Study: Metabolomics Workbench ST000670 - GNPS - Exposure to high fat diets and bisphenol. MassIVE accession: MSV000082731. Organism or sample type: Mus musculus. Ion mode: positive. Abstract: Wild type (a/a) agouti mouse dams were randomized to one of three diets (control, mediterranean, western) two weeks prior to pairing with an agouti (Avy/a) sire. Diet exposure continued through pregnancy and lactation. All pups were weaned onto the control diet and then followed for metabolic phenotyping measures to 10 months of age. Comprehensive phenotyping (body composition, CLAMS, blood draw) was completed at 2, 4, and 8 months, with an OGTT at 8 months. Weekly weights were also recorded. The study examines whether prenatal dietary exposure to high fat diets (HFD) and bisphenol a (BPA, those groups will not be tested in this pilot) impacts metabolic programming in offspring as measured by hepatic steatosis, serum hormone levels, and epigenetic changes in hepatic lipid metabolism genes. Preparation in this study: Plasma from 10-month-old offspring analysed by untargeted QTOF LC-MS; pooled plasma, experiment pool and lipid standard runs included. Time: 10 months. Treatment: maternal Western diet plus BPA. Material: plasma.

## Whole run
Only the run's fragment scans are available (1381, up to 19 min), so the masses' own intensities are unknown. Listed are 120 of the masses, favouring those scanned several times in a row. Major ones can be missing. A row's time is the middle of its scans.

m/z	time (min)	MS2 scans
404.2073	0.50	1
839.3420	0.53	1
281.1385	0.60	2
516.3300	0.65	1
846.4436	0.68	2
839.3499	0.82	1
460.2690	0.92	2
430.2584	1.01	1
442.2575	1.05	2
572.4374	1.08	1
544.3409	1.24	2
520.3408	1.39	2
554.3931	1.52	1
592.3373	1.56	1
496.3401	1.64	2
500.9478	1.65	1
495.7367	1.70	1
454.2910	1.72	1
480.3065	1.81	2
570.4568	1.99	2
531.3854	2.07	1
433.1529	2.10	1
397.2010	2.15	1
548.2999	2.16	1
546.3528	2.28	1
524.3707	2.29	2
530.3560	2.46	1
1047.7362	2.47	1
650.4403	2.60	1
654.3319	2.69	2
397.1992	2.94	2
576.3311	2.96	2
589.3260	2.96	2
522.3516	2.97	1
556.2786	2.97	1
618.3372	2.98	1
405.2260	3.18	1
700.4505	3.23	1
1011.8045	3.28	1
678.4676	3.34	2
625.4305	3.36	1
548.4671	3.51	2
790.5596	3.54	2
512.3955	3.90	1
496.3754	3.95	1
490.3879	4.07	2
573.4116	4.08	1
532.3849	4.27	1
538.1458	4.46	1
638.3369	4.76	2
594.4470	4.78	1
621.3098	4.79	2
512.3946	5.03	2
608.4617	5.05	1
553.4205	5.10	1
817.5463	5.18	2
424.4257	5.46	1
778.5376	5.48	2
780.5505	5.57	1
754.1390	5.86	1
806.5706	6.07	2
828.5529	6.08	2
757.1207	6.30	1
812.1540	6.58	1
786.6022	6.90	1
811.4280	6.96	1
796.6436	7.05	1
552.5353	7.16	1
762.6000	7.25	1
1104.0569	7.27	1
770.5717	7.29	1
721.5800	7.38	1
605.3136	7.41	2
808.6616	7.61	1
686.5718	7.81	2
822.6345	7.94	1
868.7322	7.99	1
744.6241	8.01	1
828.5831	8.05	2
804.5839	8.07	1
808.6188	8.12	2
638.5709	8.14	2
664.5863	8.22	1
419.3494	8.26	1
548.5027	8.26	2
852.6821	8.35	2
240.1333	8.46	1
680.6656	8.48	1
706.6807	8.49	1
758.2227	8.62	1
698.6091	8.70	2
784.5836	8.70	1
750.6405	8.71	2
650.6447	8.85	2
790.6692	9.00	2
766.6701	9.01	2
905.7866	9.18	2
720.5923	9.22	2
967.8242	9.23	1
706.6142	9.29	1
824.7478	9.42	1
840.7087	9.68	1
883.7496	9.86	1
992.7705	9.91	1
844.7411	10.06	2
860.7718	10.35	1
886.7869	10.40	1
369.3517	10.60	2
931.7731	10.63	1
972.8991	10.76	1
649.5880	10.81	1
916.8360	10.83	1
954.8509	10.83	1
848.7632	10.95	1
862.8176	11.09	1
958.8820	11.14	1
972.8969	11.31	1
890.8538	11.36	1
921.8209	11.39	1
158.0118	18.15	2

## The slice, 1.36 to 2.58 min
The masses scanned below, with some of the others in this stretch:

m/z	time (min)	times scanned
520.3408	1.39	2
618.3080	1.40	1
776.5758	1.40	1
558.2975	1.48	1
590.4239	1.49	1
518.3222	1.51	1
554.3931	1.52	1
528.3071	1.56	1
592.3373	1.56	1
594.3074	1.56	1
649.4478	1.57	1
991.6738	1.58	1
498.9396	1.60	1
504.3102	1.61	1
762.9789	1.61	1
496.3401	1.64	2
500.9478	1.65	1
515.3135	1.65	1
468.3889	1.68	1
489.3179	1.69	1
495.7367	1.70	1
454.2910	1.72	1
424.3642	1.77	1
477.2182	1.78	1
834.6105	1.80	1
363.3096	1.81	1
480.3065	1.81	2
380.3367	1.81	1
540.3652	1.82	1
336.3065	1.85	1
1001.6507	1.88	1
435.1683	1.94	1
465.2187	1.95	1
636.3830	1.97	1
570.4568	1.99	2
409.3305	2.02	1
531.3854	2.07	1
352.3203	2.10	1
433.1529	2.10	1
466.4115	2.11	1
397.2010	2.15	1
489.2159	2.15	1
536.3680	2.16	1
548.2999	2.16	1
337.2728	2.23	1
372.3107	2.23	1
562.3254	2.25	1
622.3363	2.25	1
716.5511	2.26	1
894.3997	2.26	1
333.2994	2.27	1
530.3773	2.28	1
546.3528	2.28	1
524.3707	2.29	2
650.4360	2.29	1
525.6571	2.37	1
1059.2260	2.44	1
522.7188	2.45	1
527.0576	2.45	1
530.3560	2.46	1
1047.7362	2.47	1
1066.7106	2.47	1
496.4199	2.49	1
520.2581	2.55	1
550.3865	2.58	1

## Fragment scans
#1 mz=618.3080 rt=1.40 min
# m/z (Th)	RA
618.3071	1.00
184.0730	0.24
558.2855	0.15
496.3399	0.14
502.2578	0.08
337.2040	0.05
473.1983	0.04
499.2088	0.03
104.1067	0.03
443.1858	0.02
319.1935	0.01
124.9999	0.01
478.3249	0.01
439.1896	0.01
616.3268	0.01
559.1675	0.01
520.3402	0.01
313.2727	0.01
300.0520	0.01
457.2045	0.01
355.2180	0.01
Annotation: Neutral losses: C2H4O2 to 558.2855. By mass alone: 104.1067 C5H14NO+.

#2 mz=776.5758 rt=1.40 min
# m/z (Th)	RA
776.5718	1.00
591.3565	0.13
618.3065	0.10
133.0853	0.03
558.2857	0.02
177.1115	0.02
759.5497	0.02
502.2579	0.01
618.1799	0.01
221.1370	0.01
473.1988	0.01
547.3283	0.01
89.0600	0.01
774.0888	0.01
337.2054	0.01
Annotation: C38H82NO14+; most likely C38H78O14 as [M+NH4]+. No structure assigned. Confidence 0.73. Likely class: Organooxygen compounds.
Annotated peaks: m/z 89.0600 C4H9O2+; m/z 133.0853 C6H13O3+; m/z 177.1115 C8H17O4+; m/z 221.1370 C10H21O5+; m/z 547.3283 C24H51O13+; m/z 591.3565 C26H55O14+; m/z 759.5497 C38H79O14+ loss of NH3; m/z 776.5718 C38H82NO14+ (precursor)
Candidates for C38H78O14 [M+NH4]+, with the chance of each: CCCCCCCCCCCCOCCOCCOCCOCCOCCOCCOCCOCCOCCOCCOCCOCCOCCO: 21%; none of these: 79%

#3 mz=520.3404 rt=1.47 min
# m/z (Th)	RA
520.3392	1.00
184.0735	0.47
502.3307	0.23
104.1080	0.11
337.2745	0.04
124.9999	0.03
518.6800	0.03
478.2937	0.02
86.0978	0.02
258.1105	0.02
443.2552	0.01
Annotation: [M+H]+ of LPC 18:2, C26H50NO7P (rule-based lipid annotation). The chain is known only by its carbons and double bonds.
Annotated peaks: m/z 104.1080 C5H14NO+; m/z 124.9999 C2H6O4P+; m/z 184.0735 C5H15NO4P+; m/z 337.2745 C21H37O3+; m/z 478.2937 C23H45NO7P+ loss of C3H6; m/z 502.3307 C26H49NO6P+ loss of H2O; m/z 520.3392 C26H51NO7P+ (precursor)

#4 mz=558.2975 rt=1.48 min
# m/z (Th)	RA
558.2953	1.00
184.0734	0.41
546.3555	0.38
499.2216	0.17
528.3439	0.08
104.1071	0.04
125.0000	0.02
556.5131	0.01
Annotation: A weak lead: LPC 18:2, C26H50NO7P, [M+K]+. This ion alone may not settle the call. Confidence 0.64.
Annotated peaks: m/z 104.1071 C5H14NO+; m/z 499.2216 C23H41KO7P+ loss of C3H9N; m/z 558.2953 C26H50KNO7P+ (precursor)

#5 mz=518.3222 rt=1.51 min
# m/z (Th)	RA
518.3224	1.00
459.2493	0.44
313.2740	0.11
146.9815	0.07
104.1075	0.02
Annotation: A weak lead: LPC 16:0, C24H50NO7P, [M+Na]+. Confidence 0.63.
Annotated peaks: m/z 104.1075 C5H14NO+; m/z 146.9815 C2H5NaO4P+; m/z 313.2740 C19H37O3+; m/z 459.2493 C21H41NaO7P+ loss of C3H9N; m/z 518.3224 C24H50NNaO7P+ (precursor)

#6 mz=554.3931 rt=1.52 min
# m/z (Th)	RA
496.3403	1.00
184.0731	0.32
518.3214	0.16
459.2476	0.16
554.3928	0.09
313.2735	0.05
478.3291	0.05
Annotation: Tentative composition C26H57N3O7P+. This scan alone may not settle the call. Confidence 0.70.
Annotated peaks: m/z 313.2735 C19H37O3+; m/z 478.3291 C24H49NO6P+ loss of C2H8N2O; m/z 496.3403 C24H51NO7P+ loss of C2H6N2; m/z 554.3928 C26H57N3O7P+ (precursor)

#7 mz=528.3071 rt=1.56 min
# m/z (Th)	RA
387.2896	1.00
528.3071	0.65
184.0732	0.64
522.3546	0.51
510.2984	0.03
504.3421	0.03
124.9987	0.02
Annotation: Tentative composition C27H47NO7P+. Confidence 0.76. Likely class: Glycerophospholipids.
Annotated peaks: m/z 184.0732 C5H15NO4P+; m/z 387.2896 C25H39O3+; m/z 528.3071 C27H47NO7P+ (precursor)

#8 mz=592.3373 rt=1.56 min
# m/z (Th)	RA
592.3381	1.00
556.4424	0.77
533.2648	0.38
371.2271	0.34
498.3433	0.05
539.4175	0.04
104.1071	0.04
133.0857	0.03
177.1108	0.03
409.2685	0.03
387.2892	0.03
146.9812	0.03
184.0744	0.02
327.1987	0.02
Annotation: Tentative composition C30H52NNaO7P+. This scan alone may not settle the call.

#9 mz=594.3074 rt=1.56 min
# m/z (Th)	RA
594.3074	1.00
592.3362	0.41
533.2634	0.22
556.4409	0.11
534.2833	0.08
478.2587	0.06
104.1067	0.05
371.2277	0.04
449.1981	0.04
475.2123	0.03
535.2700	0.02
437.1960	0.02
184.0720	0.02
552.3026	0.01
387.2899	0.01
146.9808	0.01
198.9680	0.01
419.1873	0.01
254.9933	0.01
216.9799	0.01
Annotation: Neutral losses: C2H4O2 to 534.2833. By mass alone: 104.1067 C5H14NO+.

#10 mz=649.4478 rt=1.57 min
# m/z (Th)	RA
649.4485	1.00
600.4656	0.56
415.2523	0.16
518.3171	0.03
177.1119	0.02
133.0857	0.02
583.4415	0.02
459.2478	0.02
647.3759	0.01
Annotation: Tentative composition C32H66NaO11+. This ion alone may not settle the call.

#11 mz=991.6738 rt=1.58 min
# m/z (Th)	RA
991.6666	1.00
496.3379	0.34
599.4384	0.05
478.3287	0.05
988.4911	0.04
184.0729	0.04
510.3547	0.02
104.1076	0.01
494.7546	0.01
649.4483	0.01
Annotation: Comes out with scan 5, and together they fit one molecule, C24H50NO7P, as [M+Na]+ there and [2M+H]+ here. That would make the ion C48H101N2O14P2+.
Annotated peaks: m/z 184.0729 C5H15NO4P+; m/z 991.6666 C48H101N2O14P2+ (precursor)

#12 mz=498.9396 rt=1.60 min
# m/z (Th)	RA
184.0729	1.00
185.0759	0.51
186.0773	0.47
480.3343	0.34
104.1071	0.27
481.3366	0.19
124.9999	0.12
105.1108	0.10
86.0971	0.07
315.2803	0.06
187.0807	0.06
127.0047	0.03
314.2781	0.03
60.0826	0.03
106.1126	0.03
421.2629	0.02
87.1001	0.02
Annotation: By mass alone: 104.1071 C5H14NO+, 86.0971 C5H12N+. Possible markers: 104.1071 (choline).

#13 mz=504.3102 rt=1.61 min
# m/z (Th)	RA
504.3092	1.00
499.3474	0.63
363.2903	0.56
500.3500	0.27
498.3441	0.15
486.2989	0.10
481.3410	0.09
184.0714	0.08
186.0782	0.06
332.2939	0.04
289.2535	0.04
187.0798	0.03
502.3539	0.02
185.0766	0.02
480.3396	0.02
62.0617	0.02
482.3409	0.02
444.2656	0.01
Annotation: Tentative composition C25H47NO7P+.

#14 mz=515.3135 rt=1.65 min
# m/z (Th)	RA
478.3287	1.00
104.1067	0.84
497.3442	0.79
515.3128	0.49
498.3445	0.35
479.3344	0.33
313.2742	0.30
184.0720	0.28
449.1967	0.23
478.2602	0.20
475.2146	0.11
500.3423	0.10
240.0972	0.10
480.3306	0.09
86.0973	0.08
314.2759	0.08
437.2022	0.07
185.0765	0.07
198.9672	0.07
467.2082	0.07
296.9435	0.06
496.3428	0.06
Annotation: By mass alone: 104.1067 C5H14NO+, 86.0973 C5H12N+. Possible markers: 104.1067 (choline).

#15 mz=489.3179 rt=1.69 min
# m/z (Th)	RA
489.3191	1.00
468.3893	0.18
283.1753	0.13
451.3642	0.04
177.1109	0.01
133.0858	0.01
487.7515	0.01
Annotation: Composition C24H50KO7+; not identified further. This ion alone may not settle the call.

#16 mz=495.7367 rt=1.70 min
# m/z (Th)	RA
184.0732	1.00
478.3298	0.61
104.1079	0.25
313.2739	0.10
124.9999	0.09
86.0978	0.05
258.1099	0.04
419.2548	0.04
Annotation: By mass alone: 104.1079 C5H14NO+, 86.0978 C5H12N+. Possible markers: 104.1079 (choline).

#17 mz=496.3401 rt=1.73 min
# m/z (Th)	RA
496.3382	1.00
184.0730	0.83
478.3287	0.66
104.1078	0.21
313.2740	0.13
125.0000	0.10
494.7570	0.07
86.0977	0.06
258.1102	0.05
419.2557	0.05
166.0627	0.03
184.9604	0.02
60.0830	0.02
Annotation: Level 3: LPC 16:0 | C24H50NO7P | [M+H]+. The spectrum gives chain length, not branching or attachment site.
Annotated peaks: m/z 86.0977 C5H12N+; m/z 104.1078 C5H14NO+; m/z 125.0000 C2H6O4P+; m/z 184.0730 C5H15NO4P+; m/z 258.1102 C8H21NO6P+; m/z 313.2740 C19H37O3+; m/z 419.2557 C21H40O6P+; m/z 478.3287 C24H49NO6P+ loss of H2O; m/z 496.3382 C24H51NO7P+ (precursor)

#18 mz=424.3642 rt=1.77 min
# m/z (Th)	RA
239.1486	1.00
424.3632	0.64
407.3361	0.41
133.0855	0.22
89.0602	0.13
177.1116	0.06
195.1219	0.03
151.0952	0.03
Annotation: [M+NH4]+ of C22H46O6; probably Laureth-5, CCCCCCCCCCCCOCCOCCOCCOCCOCCO or a near isomer. Confidence 0.78. Likely class: Organooxygen compounds.
Annotated peaks: m/z 239.1486 C10H23O6+; m/z 407.3361 C22H47O6+ loss of NH3; m/z 424.3632 C22H50NO6+ (precursor)

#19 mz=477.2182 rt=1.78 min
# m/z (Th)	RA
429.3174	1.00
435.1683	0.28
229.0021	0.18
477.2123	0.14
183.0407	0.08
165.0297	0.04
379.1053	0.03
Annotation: Tentative composition C22H39O7P2+. This scan alone may not settle the call. Some main peaks are unassigned, so the spectrum may be mixed.

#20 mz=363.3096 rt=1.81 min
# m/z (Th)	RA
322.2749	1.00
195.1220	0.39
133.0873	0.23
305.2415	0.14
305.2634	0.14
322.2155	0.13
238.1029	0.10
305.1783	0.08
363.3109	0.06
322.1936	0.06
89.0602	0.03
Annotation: Tentative composition C20H43O5+. Some main peaks are unassigned, so the spectrum may be mixed.

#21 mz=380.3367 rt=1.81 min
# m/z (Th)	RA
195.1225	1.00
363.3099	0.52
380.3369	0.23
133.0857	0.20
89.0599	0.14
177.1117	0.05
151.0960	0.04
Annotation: [M+NH4]+ of C20H42O5; probably 3,6,9,12-Tetraoxatetracosan-1-ol, CCCCCCCCCCCCOCCOCCOCCOCCO or a near isomer. Confidence 0.79. Likely class: Organooxygen compounds.
Annotated peaks: m/z 151.0960 C6H15O4+; m/z 195.1225 C8H19O5+; m/z 363.3099 C20H43O5+ loss of NH3; m/z 380.3369 C20H46NO5+ (precursor)

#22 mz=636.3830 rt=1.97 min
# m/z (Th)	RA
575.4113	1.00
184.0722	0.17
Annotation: Tentative composition C31H59NO10P+. This scan alone may not settle the call.

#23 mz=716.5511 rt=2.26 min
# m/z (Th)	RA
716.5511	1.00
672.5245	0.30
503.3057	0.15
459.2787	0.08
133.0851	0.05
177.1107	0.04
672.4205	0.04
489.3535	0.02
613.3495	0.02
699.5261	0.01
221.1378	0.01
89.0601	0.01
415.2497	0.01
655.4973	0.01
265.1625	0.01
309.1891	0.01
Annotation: Tentative composition C36H78NO12+.

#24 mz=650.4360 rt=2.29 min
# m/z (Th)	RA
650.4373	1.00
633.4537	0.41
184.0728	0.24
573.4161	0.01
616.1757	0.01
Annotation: Tentative composition C33H65NO9P+.

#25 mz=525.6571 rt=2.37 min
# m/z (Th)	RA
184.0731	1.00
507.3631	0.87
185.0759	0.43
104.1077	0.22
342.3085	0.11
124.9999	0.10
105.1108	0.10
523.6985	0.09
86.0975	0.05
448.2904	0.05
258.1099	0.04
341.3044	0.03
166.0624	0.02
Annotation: By mass alone: 104.1077 C5H14NO+, 86.0975 C5H12N+. Possible markers: 104.1077 (choline).

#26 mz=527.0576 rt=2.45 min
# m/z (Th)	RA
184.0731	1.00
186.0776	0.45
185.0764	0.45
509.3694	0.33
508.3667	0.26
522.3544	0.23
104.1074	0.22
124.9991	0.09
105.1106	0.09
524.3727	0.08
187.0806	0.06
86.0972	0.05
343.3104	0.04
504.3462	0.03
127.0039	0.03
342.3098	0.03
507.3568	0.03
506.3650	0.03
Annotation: By mass alone: 104.1074 C5H14NO+, 86.0972 C5H12N+. Possible markers: 104.1074 (choline).

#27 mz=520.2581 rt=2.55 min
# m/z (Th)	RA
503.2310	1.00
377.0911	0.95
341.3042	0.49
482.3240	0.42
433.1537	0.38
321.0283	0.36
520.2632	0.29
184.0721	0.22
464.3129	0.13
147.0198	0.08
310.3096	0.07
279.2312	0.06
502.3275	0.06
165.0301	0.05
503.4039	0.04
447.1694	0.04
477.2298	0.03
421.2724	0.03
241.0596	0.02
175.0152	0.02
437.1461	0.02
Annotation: Neutral losses: NH3 to 503.2310. Ranked ion formulas (unconfirmed): C24H44NO7P2+, score 0.21.

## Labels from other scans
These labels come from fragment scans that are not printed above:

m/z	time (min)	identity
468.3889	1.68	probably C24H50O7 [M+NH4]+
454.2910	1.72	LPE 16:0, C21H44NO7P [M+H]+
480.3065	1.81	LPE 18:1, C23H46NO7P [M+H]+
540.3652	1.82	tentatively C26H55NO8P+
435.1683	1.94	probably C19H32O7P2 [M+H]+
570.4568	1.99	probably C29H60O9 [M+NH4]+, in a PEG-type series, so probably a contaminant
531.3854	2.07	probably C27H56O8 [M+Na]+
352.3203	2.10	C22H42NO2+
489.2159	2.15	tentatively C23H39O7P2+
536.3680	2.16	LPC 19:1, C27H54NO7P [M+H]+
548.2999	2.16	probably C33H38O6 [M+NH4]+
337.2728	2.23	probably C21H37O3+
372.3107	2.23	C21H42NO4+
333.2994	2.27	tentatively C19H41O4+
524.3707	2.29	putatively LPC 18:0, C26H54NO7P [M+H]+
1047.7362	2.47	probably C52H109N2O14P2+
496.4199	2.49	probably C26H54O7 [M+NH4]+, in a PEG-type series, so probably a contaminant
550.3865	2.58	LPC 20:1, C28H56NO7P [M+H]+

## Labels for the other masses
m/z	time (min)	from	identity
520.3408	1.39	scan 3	LPC 18:2, C26H50NO7P [M+H]+
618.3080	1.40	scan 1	no label
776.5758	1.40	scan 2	probably C38H78O14 [M+NH4]+
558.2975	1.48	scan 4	tentatively LPC 18:2, C26H50NO7P [M+K]+
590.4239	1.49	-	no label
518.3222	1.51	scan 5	tentatively LPC 16:0, C24H50NO7P [M+Na]+
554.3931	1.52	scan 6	tentatively C26H57N3O7P+
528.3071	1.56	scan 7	tentatively C27H47NO7P+
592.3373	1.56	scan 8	tentatively C30H52NNaO7P+
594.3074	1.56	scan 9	no label
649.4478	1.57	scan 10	tentatively C32H66NaO11+
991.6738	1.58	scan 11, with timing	probably [2M+H]+ of the molecule that gives 496.3401 (LPC 16:0)
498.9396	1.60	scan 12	no label
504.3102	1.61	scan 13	tentatively C25H47NO7P+
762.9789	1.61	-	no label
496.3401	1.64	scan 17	LPC 16:0, C24H50NO7P [M+H]+
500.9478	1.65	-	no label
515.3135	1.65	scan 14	no label
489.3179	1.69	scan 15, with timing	probably [M+K]+ of the molecule that gives 468.3889 (C24H50O7)
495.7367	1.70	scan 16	no label
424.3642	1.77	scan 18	likely Laureth-5 or an isomer, C22H46O6 [M+NH4]+, usually a lab contaminant
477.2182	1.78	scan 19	tentatively C22H39O7P2+ (the spectrum may be mixed)
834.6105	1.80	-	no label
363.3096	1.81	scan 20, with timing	probably [M+H]+ of the molecule that gives 380.3367 (likely 3,6,9,12-Tetraoxatetracosan-1-ol or an isomer), usually a lab contaminant
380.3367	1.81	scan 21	likely 3,6,9,12-Tetraoxatetracosan-1-ol or an isomer, C20H42O5 [M+NH4]+, usually a lab contaminant
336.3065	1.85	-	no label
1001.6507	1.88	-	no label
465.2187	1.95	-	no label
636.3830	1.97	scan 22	tentatively C31H59NO10P+
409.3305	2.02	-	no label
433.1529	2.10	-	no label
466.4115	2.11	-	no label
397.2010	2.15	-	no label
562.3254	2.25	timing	probably [M+K]+ of the molecule that gives 524.3707 (putatively LPC 18:0)
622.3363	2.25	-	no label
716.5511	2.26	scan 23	tentatively C36H78NO12+
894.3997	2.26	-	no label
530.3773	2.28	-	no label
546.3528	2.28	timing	probably [M+Na]+ of the molecule that gives 524.3707 (putatively LPC 18:0)
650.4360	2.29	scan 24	tentatively C33H65NO9P+
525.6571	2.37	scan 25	no label
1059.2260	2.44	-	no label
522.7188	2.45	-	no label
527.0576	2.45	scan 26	no label
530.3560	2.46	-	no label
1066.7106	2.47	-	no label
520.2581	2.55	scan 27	no label

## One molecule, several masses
- At 1.64 min, 2 masses probably come from one molecule, LPC 16:0 (C24H50NO7P): 496.3401 [M+H]+ and 991.6738 [2M+H]+.
- At 1.68 min, 2 masses probably come from one molecule, C24H50O7: 468.3889 [M+NH4]+ and 489.3179 [M+K]+.
- At 1.81 min, 2 masses probably come from one molecule, likely 3,6,9,12-Tetraoxatetracosan-1-ol or an isomer (C20H42O5), usually a lab contaminant: 380.3367 [M+NH4]+ and 363.3096 [M+H]+.
- At 2.29 min, 3 masses probably come from one molecule, putatively LPC 18:0 (C26H54NO7P): 524.3707 [M+H]+, 546.3528 [M+Na]+ and 562.3254 [M+K]+.